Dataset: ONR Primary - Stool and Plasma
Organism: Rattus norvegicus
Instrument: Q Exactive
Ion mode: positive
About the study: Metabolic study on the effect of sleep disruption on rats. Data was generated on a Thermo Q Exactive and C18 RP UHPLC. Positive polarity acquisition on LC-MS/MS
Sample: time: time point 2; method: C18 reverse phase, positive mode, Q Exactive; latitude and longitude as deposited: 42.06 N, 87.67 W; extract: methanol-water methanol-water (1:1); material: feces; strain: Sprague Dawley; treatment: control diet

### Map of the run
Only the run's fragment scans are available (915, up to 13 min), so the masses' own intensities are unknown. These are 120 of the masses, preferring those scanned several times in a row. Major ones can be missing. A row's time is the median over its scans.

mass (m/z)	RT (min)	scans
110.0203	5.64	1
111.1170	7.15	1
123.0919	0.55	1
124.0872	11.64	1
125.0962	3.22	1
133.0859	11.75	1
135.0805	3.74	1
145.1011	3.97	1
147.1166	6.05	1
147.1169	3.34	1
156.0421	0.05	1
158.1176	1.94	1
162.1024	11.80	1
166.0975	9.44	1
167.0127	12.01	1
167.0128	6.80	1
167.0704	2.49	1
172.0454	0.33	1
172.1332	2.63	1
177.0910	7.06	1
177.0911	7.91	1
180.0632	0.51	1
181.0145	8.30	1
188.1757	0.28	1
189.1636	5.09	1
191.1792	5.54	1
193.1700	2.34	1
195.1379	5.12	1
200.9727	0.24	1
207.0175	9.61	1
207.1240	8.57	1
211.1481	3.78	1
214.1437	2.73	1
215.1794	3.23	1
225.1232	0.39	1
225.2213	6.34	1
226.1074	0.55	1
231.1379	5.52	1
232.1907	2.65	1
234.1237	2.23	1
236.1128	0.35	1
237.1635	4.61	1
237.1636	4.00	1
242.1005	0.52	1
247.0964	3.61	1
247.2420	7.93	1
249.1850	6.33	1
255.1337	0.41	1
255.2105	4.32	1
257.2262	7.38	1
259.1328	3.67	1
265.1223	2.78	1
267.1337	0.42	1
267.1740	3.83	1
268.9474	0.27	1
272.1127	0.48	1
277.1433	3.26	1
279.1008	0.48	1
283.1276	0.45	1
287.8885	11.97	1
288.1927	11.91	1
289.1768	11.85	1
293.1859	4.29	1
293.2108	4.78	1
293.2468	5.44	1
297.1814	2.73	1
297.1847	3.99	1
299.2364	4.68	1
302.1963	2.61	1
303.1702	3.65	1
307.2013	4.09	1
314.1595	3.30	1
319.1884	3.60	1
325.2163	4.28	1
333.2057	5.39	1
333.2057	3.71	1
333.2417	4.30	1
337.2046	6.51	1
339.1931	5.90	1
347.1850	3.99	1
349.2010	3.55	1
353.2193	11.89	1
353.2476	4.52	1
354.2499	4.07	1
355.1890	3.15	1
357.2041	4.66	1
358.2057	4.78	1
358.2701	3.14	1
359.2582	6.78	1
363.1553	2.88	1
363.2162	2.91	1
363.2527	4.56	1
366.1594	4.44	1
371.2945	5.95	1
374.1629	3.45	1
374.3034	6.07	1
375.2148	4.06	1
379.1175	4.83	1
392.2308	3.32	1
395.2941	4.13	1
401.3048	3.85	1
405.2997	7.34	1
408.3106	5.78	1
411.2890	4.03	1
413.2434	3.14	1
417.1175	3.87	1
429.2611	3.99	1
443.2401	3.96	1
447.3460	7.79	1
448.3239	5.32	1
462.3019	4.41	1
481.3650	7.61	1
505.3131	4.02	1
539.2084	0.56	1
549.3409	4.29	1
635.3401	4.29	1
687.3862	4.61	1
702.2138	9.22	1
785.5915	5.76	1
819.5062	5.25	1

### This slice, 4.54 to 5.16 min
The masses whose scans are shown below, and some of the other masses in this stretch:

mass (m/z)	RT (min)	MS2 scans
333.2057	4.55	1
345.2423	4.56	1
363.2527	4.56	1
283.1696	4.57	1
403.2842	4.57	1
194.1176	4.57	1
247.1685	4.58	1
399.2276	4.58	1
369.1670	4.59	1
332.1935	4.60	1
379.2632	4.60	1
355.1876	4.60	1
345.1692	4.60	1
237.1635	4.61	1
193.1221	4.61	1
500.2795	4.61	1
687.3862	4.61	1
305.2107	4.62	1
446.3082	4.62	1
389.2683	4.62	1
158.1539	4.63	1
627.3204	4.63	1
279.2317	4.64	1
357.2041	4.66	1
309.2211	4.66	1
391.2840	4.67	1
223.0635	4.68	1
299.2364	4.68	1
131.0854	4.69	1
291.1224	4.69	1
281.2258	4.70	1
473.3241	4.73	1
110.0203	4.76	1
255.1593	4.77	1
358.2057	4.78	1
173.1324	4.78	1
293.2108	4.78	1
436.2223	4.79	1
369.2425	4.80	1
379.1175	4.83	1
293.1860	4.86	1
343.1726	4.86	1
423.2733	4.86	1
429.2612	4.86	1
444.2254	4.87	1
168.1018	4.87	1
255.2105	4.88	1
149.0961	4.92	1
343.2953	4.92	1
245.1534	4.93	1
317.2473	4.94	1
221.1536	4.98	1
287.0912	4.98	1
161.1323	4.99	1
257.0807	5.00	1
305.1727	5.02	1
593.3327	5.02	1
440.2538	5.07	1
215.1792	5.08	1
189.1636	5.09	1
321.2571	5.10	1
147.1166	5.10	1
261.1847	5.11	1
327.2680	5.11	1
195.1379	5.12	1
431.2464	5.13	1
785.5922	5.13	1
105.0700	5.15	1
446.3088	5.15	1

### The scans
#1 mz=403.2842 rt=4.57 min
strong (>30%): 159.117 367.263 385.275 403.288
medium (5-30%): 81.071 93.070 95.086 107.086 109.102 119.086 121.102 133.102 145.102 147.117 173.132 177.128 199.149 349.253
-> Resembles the [M+H]+ spectrum of 9-acetyl-17-hydroxy-10,14-dimethyl-20-oxahexacyclo[11.9.0.0<2,10>.0<4,9>.0<14, 19>.0<19,21>]docosane (CC(=O)C12CCCCC1CC1C3CC4OC45CC(O)CCC5(C)C3CCC12C, m/z 387.2894); the precursor differs by +O. Likely C25H38O4, observed as [M+H]+. The scaffold is a hypothesis.
Annotated peaks: 403.288: precursor | 385.275: C25H37O3+ (H2O lost) | 367.263: C25H35O2+ (2 H2O lost) | 349.253: C25H33O+ (3 H2O lost) | 199.149: C15H19+ | 177.128: C12H17O+ | 173.132: C13H17+ | 159.117: C12H15+ | 147.117: C11H15+ | 145.102: C11H13+ | 133.102: C10H13+ | 121.102: C9H13+ | 119.086: C9H11+ | 109.102: C8H13+ | 107.086: C8H11+ | 95.086: C7H11+ | 93.070: C7H9+ | 81.071: C6H9+

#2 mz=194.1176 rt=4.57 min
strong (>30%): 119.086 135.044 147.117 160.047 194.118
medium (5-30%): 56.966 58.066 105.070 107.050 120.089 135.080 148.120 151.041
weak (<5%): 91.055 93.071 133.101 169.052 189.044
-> Composition C11H16NO2+; not identified further.
Annotated peaks: 194.118: precursor | 135.080: C9H11O+ (C2H5NO lost) | 135.044: C8H7O2+ (C3H9N lost) | 133.101: C10H13+ (CH3NO2 lost) | 119.086: C9H11+ (C2H5NO2 lost) | 107.050: C7H7O+ (C4H9NO lost) | 105.070: C8H9+ (C3H7NO2 lost) | 93.071: C7H9+ | 91.055: C7H7+ | 58.066: C3H8N+

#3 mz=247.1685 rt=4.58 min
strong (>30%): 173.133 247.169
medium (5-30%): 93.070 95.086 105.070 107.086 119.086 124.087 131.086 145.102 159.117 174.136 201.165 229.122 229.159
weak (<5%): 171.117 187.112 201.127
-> Composition C16H23O2+; not identified further.
Annotated peaks: 247.169: precursor | 229.159: C16H21O+ (H2O lost) | 201.165: C15H21+ (CH2O2 lost) | 173.133: C13H17+ (C3H6O2 lost) | 159.117: C12H15+ (C4H8O2 lost) | 145.102: C11H13+ | 131.086: C10H11+ | 119.086: C9H11+ | 107.086: C8H11+ | 105.070: C8H9+ | 95.086: C7H11+ | 93.070: C7H9+

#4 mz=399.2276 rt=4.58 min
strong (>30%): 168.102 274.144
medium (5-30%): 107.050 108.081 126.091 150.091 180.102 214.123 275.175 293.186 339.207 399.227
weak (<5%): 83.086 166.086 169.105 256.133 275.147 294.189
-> Ion C23H31N2O4+, likely [M+H]+ of C23H30N2O4; structure open.
Annotated peaks: 399.227: precursor | 339.207: C21H27N2O2+ (C2H4O2 lost) | 293.186: C16H25N2O3+ | 275.175: C16H23N2O2+ | 274.144: C16H20NO3+ | 214.123: C14H16NO+ | 180.102: C10H14NO2+ | 168.102: C9H14NO2+ | 150.091: C9H12NO+ | 126.091: C7H12NO+ | 108.081: C7H10N+ | 107.050: C7H7O+ | 83.086: C6H11+

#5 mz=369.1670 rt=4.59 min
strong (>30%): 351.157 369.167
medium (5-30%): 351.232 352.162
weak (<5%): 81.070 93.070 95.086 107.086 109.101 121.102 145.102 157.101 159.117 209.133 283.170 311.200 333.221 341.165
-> Ion C20H26NaO5+, likely [M+Na]+ of C20H26O5; structure open.
Annotated peaks: 369.167: precursor | 351.157: C20H24NaO4+ (H2O lost) | 157.101: C12H13+

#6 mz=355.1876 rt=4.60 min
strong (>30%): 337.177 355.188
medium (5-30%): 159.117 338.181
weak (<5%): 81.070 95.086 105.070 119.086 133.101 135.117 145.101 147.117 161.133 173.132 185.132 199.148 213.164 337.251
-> Ion C20H28NaO4+, likely [M+Na]+ of C20H28O4; structure open. Class: Prenol lipids.
Annotated peaks: 355.188: precursor | 337.177: C20H26NaO3+ (H2O lost) | 161.133: C12H17+ | 159.117: C12H15+

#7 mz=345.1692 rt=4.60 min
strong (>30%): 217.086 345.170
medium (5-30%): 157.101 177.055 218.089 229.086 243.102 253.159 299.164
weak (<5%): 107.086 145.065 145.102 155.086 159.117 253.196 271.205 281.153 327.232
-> Composition C20H25O5+; not identified further. Class: Prenol lipids.
Annotated peaks: 345.170: precursor | 299.164: C19H23O3+ (CH2O2 lost) | 253.159: C18H21O+ (C2H4O4 lost) | 243.102: C15H15O3+ | 229.086: C14H13O3+ | 217.086: C13H13O3+ | 177.055: C10H9O3+ | 157.101: C12H13+

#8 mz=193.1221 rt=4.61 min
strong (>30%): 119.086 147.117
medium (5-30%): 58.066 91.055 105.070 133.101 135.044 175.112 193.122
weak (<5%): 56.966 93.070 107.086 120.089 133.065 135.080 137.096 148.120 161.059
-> Ion C12H17O2+, likely [M+H]+ of C12H16O2; structure open.
Annotated peaks: 193.122: precursor | 175.112: C12H15O+ (H2O lost) | 147.117: C11H15+ (CH2O2 lost) | 137.096: C9H13O+ (C3H4O lost) | 135.044: C8H7O2+ (C4H10 lost) | 133.101: C10H13+ (C2H4O2 lost) | 119.086: C9H11+ (C3H6O2 lost) | 105.070: C8H9+ (C4H8O2 lost) | 91.055: C7H7+

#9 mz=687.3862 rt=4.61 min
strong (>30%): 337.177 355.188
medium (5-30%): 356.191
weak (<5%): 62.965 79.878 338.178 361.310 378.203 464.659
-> Comes out with scan 6, and the two masses fit one molecule, C20H28O4, as [M+Na]+ there and [2M+Na]+ here. So this ion is probably C40H56NaO8+.
Annotated peaks: 355.188: C20H28NaO4+ | 337.177: C20H26NaO3+

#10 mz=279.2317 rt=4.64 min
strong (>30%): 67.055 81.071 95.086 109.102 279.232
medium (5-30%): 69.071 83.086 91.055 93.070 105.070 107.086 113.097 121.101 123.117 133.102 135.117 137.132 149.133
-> Composition C18H31O2+; not identified further. Class: Fatty Acyls.
Annotated peaks: 279.232: precursor | 149.133: C11H17+ | 137.132: C10H17+ | 135.117: C10H15+ | 133.102: C10H13+ | 123.117: C9H15+ | 121.101: C9H13+ | 113.097: C7H13O+ | 109.102: C8H13+ | 107.086: C8H11+ | 105.070: C8H9+ | 95.086: C7H11+ | 93.070: C7H9+ | 91.055: C7H7+ | 83.086: C6H11+ | 81.071: C6H9+ | 69.071: C5H9+ | 67.055: C5H7+

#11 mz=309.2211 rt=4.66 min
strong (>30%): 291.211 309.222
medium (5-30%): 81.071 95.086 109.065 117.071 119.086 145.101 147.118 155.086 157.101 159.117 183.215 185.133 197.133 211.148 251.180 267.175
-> Composition C22H29O+; not identified further.
Candidates, with the chance of each: C=C1C(=CC=C2CCCC3(C)C2CCC3C(C)C=O)CC(O)CC1O as [M+H-2H2O]+: 0.09 | CC(C=O)C1CCC2C3=CC=C4CC(O)CC(O)C4(C)C3CCC21C as [M+H-2H2O]+: 0.05 | CC12CCC(=O)CC1C1CC1C1C2CCC23C1CCC21OCCC13 as [M+H-H2O]+: 0.04 | CC1CC2=CC(=O)CCC2C2CCC3(C)C(CCC34C=CCO4)C12 as [M+H-H2O]+: 0.03 | something else: 0.79
Annotated peaks: 309.222: precursor | 291.211: C22H27+ (H2O lost) | 267.175: C19H23O+ (C3H6 lost) | 251.180: C19H23+ (C3H6O lost) | 211.148: C16H19+ (C6H10O lost) | 197.133: C15H17+ | 185.133: C14H17+ | 159.117: C12H15+ | 157.101: C12H13+ | 155.086: C12H11+ | 147.118: C11H15+ | 145.101: C11H13+ | 119.086: C9H11+ | 117.071: C9H9+ | 109.065: C7H9O+ | 95.086: C7H11+ | 81.071: C6H9+

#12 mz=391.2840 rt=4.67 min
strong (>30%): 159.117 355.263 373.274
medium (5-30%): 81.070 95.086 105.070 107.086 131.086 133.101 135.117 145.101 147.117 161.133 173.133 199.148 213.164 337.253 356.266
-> Ion C24H39O4+, likely [M+H]+ of C24H38O4; structure open. Class: Steroids and steroid derivatives.
Candidates for C24H38O4 [M+H]+, with the chance of each: CC(CCC(=O)O)C1CCC2C3CC(=O)C4CC(O)CCC4(C)C3CCC12C: 0.09 | 3beta,7beta-Dihydroxychol-5-en-24-oic Acid, CC(CCC(=O)O)C1CCC2C3C(O)C=C4CC(O)CCC4(C)C3CCC12C: 0.05 | something else: 0.86
Annotated peaks: 373.274: C24H37O3+ (H2O lost) | 355.263: C24H35O2+ (2 H2O lost) | 337.253: C24H33O+ (3 H2O lost) | 213.164: C16H21+ | 199.148: C15H19+ | 173.133: C13H17+ | 161.133: C12H17+ | 159.117: C12H15+ | 147.117: C11H15+ | 145.101: C11H13+ | 135.117: C10H15+ | 133.101: C10H13+ | 131.086: C10H11+ | 107.086: C8H11+ | 105.070: C8H9+ | 95.086: C7H11+ | 81.070: C6H9+

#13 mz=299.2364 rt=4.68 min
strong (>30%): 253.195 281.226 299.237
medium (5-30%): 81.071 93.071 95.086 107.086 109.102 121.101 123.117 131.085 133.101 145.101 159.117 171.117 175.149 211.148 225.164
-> Composition C21H31O+; not identified further. Class: Steroids and steroid derivatives.
Annotated peaks: 299.237: precursor | 281.226: C21H29+ (H2O lost) | 253.195: C19H25+ (C2H6O lost) | 225.164: C17H21+ (C4H10O lost) | 211.148: C16H19+ (C5H12O lost) | 175.149: C13H19+ | 171.117: C13H15+ | 159.117: C12H15+ | 145.101: C11H13+ | 133.101: C10H13+ | 131.085: C10H11+ | 123.117: C9H15+ | 121.101: C9H13+ | 109.102: C8H13+ | 107.086: C8H11+ | 95.086: C7H11+ | 93.071: C7H9+ | 81.071: C6H9+

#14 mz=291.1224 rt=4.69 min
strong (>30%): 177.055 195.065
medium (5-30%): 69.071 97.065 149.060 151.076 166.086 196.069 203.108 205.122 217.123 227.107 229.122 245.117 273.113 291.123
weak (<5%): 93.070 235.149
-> Ion C16H19O5+, likely [M+H]+ of C16H18O5; structure open.
Annotated peaks: 291.123: precursor | 273.113: C16H17O4+ (H2O lost) | 245.117: C15H17O3+ (CH2O2 lost) | 229.122: C15H17O2+ (CH2O3 lost) | 227.107: C15H15O2+ (CH2O2 + H2O lost) | 217.123: C14H17O2+ (C2H2O3 lost) | 205.122: C13H17O2+ (C3H2O3 lost) | 203.108: C13H15O2+ (C3H4O3 lost) | 195.065: C10H11O4+ (C6H8O lost) | 177.055: C10H9O3+ | 151.076: C9H11O2+ | 149.060: C9H9O2+ | 97.065: C6H9O+ | 93.070: C7H9+ | 69.071: C5H9+

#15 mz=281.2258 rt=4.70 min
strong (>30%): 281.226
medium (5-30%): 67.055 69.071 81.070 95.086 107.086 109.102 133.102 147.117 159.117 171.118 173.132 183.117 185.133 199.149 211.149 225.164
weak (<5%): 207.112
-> Composition C21H29+; not identified further.
Annotated peaks: 281.226: precursor | 225.164: C17H21+ (C4H8 lost) | 211.149: C16H19+ (C5H10 lost) | 199.149: C15H19+ (C6H10 lost) | 185.133: C14H17+ (C7H12 lost) | 183.117: C14H15+ (C7H14 lost) | 173.132: C13H17+ | 171.118: C13H15+ | 159.117: C12H15+ | 147.117: C11H15+ | 133.102: C10H13+ | 109.102: C8H13+ | 107.086: C8H11+ | 95.086: C7H11+ | 81.070: C6H9+ | 69.071: C5H9+ | 67.055: C5H7+

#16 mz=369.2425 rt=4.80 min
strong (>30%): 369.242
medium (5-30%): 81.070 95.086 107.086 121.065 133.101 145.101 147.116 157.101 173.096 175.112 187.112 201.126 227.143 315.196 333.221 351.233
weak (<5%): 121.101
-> Composition C24H33O3+; not identified further. Class: Steroids and steroid derivatives.
Annotated peaks: 369.242: precursor | 351.233: C24H31O2+ (H2O lost) | 333.221: C24H29O+ (2 H2O lost) | 315.196: C20H27O3+ (C4H6 lost) | 227.143: C16H19O+ | 187.112: C13H15O+ | 175.112: C12H15O+ | 173.096: C12H13O+ | 157.101: C12H13+ | 147.116: C11H15+ | 145.101: C11H13+ | 133.101: C10H13+ | 121.101: C9H13+ | 121.065: C8H9O+ | 107.086: C8H11+ | 95.086: C7H11+ | 81.070: C6H9+

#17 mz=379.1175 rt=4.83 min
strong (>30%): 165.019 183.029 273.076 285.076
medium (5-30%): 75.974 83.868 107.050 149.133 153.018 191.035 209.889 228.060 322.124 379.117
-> Composition C22H19O6+; not identified further. Class: Diarylheptanoids.
Annotated peaks: 379.117: precursor | 285.076: C16H13O5+ (C6H6O lost) | 273.076: C15H13O5+ | 191.035: C10H7O4+ | 183.029: C8H7O5+ | 165.019: C8H5O4+ | 153.018: C7H5O4+ | 107.050: C7H7O+

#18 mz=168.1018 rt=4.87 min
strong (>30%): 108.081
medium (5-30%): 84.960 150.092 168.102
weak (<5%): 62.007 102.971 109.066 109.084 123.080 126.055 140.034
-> Ion C9H14NO2+, likely [M+H]+ of C9H13NO2; structure open.
Annotated peaks: 168.102: precursor | 150.092: C9H12NO+ (H2O lost) | 108.081: C7H10N+ (C2H4O2 lost)

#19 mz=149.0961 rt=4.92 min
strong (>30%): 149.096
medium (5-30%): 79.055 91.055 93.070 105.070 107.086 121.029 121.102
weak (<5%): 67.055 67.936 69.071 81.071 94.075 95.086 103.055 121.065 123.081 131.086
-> Composition C10H13O+; not identified further.
Annotated peaks: 149.096: precursor | 131.086: C10H11+ (H2O lost) | 123.081: C8H11O+ (C2H2 lost) | 121.102: C9H13+ (CO lost) | 121.065: C8H9O+ (C2H4 lost) | 107.086: C8H11+ (C2H2O lost) | 105.070: C8H9+ (C2H4O lost) | 103.055: C8H7+ (C2H6O lost) | 95.086: C7H11+ (C3H2O lost) | 93.070: C7H9+ (C3H4O lost) | 91.055: C7H7+ (C3H6O lost) | 81.071: C6H9+ (C4H4O lost) | 79.055: C6H7+ (C4H6O lost) | 69.071: C5H9+ (C5H4O lost) | 67.055: C5H7+ (C5H6O lost)

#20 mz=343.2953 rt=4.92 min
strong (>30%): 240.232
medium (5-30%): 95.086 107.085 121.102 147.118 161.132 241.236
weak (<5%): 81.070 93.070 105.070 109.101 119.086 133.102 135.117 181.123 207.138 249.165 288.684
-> Composition C19H39N2O3+; not identified further. Class: Carboxylic acids and derivatives.
Annotated peaks: 240.232: C15H30NO+ | 161.132: C12H17+ | 147.118: C11H15+ | 133.102: C10H13+ | 121.102: C9H13+ | 109.101: C8H13+ | 107.085: C8H11+ | 95.086: C7H11+

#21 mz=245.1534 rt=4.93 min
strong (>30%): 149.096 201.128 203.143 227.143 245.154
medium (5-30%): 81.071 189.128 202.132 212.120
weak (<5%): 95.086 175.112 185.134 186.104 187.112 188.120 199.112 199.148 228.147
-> Composition C16H21O2+; not identified further. Class: Benzopyrans.
Annotated peaks: 245.154: precursor | 227.143: C16H19O+ (H2O lost) | 203.143: C14H19O+ (C2H2O lost) | 201.128: C14H17O+ (C2H4O lost) | 189.128: C13H17O+ (C3H4O lost) | 175.112: C12H15O+ (C4H6O lost) | 149.096: C10H13O+ (C6H8O lost) | 81.071: C6H9+

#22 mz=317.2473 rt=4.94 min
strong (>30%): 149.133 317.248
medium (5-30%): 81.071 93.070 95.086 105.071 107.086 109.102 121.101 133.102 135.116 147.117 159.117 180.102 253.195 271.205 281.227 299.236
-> Composition C21H33O2+; not identified further. Class: Steroids and steroid derivatives.
Candidates for C21H32O2 [M+H]+, with the chance of each: CC(=O)C1=CCC2C3CCC4CC(O)CCC4(C)C3CCC12C: 0.23 | CC(=O)C1CC(=O)C2C3CCC4CCCCC4(C)C3CCC12C: 0.03 | something else: 0.74
Annotated peaks: 317.248: precursor | 281.227: C21H29+ (2 H2O lost) | 253.195: C19H25+ | 159.117: C12H15+ | 149.133: C11H17+ | 147.117: C11H15+ | 135.116: C10H15+ | 133.102: C10H13+ | 121.101: C9H13+ | 109.102: C8H13+ | 107.086: C8H11+ | 105.071: C8H9+ | 95.086: C7H11+ | 93.070: C7H9+ | 81.071: C6H9+

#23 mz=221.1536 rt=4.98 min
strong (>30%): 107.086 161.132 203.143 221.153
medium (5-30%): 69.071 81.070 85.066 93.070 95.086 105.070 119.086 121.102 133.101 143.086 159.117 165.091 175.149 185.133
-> Composition C14H21O2+; not identified further.
Annotated peaks: 221.153: precursor | 203.143: C14H19O+ (H2O lost) | 185.133: C14H17+ (2 H2O lost) | 175.149: C13H19+ (CH2O2 lost) | 165.091: C10H13O2+ (C4H8 lost) | 161.132: C12H17+ (C2H4O2 lost) | 159.117: C12H15+ (C2H6O2 lost) | 143.086: C11H11+ | 133.101: C10H13+ (C4H8O2 lost) | 121.102: C9H13+ | 119.086: C9H11+ | 107.086: C8H11+ | 105.070: C8H9+ | 95.086: C7H11+ | 93.070: C7H9+ | 85.066: C5H9O+ | 81.070: C6H9+ | 69.071: C5H9+

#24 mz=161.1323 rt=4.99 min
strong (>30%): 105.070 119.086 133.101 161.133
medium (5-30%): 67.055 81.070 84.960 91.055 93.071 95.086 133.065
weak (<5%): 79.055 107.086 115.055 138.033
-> Composition C12H17+; not identified further.
Annotated peaks: 161.133: precursor | 133.101: C10H13+ (C2H4 lost) | 119.086: C9H11+ (C3H6 lost) | 107.086: C8H11+ (C4H6 lost) | 105.070: C8H9+ (C4H8 lost) | 95.086: C7H11+ (C5H6 lost) | 93.071: C7H9+ (C5H8 lost) | 91.055: C7H7+ (C5H10 lost) | 81.070: C6H9+ (C6H8 lost) | 79.055: C6H7+ (C6H10 lost) | 67.055: C5H7+ (C7H10 lost)

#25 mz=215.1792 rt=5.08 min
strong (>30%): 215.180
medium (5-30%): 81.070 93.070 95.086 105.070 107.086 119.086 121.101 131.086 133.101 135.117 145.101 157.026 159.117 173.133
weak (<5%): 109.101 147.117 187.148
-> Composition C16H23+; not identified further. May be an in-source fragment.
Annotated peaks: 215.180: precursor | 187.148: C14H19+ (C2H4 lost) | 173.133: C13H17+ (C3H6 lost) | 159.117: C12H15+ (C4H8 lost) | 147.117: C11H15+ (C5H8 lost) | 145.101: C11H13+ (C5H10 lost) | 135.117: C10H15+ (C6H8 lost) | 133.101: C10H13+ (C6H10 lost) | 131.086: C10H11+ (C6H12 lost) | 121.101: C9H13+ (C7H10 lost) | 119.086: C9H11+ (C7H12 lost) | 109.101: C8H13+ | 107.086: C8H11+ | 105.070: C8H9+ | 95.086: C7H11+ | 93.070: C7H9+ | 81.070: C6H9+

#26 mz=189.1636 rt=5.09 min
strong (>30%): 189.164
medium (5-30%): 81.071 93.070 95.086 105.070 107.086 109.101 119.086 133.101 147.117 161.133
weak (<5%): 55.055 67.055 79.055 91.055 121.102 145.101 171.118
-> Composition C14H21+; not identified further.
Annotated peaks: 189.164: precursor | 161.133: C12H17+ (C2H4 lost) | 147.117: C11H15+ (C3H6 lost) | 145.101: C11H13+ (C3H8 lost) | 133.101: C10H13+ (C4H8 lost) | 121.102: C9H13+ (C5H8 lost) | 119.086: C9H11+ (C5H10 lost) | 109.101: C8H13+ (C6H8 lost) | 107.086: C8H11+ (C6H10 lost) | 105.070: C8H9+ (C6H12 lost) | 95.086: C7H11+ (C7H10 lost) | 93.070: C7H9+ (C7H12 lost) | 91.055: C7H7+ (C7H14 lost) | 81.071: C6H9+ | 79.055: C6H7+ | 67.055: C5H7+ | 55.055: C4H7+

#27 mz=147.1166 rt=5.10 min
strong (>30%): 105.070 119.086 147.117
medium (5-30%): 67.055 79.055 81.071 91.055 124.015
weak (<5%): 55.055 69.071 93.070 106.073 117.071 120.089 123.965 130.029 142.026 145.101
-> Composition C11H15+; not identified further.
Annotated peaks: 147.117: precursor | 119.086: C9H11+ (C2H4 lost) | 105.070: C8H9+ (C3H6 lost) | 93.070: C7H9+ (C4H6 lost) | 91.055: C7H7+ (C4H8 lost) | 81.071: C6H9+ (C5H6 lost) | 79.055: C6H7+ (C5H8 lost) | 69.071: C5H9+ (C6H6 lost) | 67.055: C5H7+ (C6H8 lost) | 55.055: C4H7+ (C7H8 lost)

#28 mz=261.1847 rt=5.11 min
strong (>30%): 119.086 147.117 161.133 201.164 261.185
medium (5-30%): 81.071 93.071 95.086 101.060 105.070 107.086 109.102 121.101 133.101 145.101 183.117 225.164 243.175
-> Composition C17H25O2+; not identified further.
Annotated peaks: 261.185: precursor | 243.175: C17H23O+ (H2O lost) | 225.164: C17H21+ (2 H2O lost) | 201.164: C15H21+ (C2H4O2 lost) | 183.117: C14H15+ | 161.133: C12H17+ | 147.117: C11H15+ | 145.101: C11H13+ | 133.101: C10H13+ | 121.101: C9H13+ | 119.086: C9H11+ | 109.102: C8H13+ | 107.086: C8H11+ | 105.070: C8H9+ | 101.060: C5H9O2+ | 95.086: C7H11+ | 93.071: C7H9+ | 81.071: C6H9+

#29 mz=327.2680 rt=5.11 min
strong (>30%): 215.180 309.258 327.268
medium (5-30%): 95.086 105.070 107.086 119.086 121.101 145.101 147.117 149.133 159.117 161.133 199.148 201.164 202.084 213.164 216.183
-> Composition C23H35O+; not identified further. Class: Steroids and steroid derivatives.
Annotated peaks: 327.268: precursor | 309.258: C23H33+ (H2O lost) | 215.180: C16H23+ | 213.164: C16H21+ | 201.164: C15H21+ | 199.148: C15H19+ | 161.133: C12H17+ | 159.117: C12H15+ | 149.133: C11H17+ | 147.117: C11H15+ | 145.101: C11H13+ | 121.101: C9H13+ | 119.086: C9H11+ | 107.086: C8H11+ | 105.070: C8H9+ | 95.086: C7H11+

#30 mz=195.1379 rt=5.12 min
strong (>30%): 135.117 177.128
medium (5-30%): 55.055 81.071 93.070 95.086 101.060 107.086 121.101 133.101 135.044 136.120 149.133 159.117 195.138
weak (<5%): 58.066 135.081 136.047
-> Composition C12H19O2+; not identified further. Class: Lactones.
Annotated peaks: 195.138: precursor | 177.128: C12H17O+ (H2O lost) | 159.117: C12H15+ (2 H2O lost) | 149.133: C11H17+ (CH2O2 lost) | 135.117: C10H15+ (C2H4O2 lost) | 133.101: C10H13+ (C2H6O2 lost) | 121.101: C9H13+ (C3H6O2 lost) | 107.086: C8H11+ (C4H8O2 lost) | 101.060: C5H9O2+ (C7H10 lost) | 95.086: C7H11+ | 93.070: C7H9+ | 81.071: C6H9+ | 55.055: C4H7+

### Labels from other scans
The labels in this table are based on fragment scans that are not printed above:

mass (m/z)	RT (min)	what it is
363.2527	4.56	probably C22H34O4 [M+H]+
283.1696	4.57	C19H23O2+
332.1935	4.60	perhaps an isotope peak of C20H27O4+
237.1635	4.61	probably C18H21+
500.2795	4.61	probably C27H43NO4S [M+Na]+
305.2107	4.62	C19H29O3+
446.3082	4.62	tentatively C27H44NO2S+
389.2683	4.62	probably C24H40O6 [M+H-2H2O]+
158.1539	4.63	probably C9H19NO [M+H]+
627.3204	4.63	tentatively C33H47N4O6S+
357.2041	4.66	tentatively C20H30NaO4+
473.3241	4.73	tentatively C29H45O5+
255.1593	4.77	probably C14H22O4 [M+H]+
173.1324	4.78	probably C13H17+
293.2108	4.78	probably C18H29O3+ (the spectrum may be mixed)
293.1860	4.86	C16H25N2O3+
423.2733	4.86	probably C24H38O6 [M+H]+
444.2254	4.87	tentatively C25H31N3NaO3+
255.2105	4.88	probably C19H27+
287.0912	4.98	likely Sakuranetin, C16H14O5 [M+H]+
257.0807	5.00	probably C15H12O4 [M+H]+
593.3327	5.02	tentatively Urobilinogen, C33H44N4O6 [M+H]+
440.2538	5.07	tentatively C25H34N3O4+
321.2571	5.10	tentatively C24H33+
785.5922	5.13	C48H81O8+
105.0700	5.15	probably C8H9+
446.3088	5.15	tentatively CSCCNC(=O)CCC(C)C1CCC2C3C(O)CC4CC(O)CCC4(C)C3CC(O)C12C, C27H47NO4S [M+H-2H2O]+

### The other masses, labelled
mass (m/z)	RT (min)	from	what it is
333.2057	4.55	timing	probably [M+H]+ of the molecule that gives 355.1876 (C20H28O4)
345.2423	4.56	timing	probably [M+H-H2O]+ of the molecule that gives 363.2527 (C22H34O4)
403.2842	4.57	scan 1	probably C25H38O4 [M+H]+
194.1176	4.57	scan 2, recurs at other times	C11H16NO2+ (perhaps background, or a peak's tail)
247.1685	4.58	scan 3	C16H23O2+
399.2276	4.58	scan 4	probably C23H30N2O4 [M+H]+
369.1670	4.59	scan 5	probably C20H26O5 [M+Na]+
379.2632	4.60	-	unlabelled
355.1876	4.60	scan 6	probably C20H28O4 [M+Na]+
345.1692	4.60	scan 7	C20H25O5+
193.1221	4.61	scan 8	probably C12H16O2 [M+H]+
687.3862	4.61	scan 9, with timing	probably [2M+Na]+ of the molecule that gives 355.1876 (C20H28O4)
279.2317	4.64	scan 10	C18H31O2+
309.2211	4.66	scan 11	C22H29O+
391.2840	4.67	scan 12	probably C24H38O4 [M+H]+
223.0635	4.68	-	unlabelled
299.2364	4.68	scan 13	C21H31O+
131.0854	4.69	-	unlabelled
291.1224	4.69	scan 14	probably C16H18O5 [M+H]+
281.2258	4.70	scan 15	C21H29+
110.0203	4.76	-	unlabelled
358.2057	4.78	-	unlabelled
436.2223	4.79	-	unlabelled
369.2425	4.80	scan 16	C24H33O3+
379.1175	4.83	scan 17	C22H19O6+
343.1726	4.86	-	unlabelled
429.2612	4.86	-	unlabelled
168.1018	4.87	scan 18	probably C9H13NO2 [M+H]+
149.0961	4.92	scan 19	C10H13O+
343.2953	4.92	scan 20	C19H39N2O3+
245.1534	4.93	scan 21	C16H21O2+
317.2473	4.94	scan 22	C21H33O2+
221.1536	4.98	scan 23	C14H21O2+
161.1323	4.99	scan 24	C12H17+
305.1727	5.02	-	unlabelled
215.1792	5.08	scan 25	C16H23+
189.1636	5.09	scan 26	C14H21+
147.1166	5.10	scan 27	C11H15+
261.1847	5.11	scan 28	C17H25O2+
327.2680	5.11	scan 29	C23H35O+
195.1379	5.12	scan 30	C12H19O2+
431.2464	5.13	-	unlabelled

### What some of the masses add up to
- At 4.56 min, 2 masses probably come from one molecule, C22H34O4: 363.2527 [M+H]+ and 345.2423 [M+H-H2O]+.
- At 4.60 min, 3 masses probably come from one molecule, C20H28O4: 355.1876 [M+Na]+, 333.2057 [M+H]+ and 687.3862 [2M+Na]+.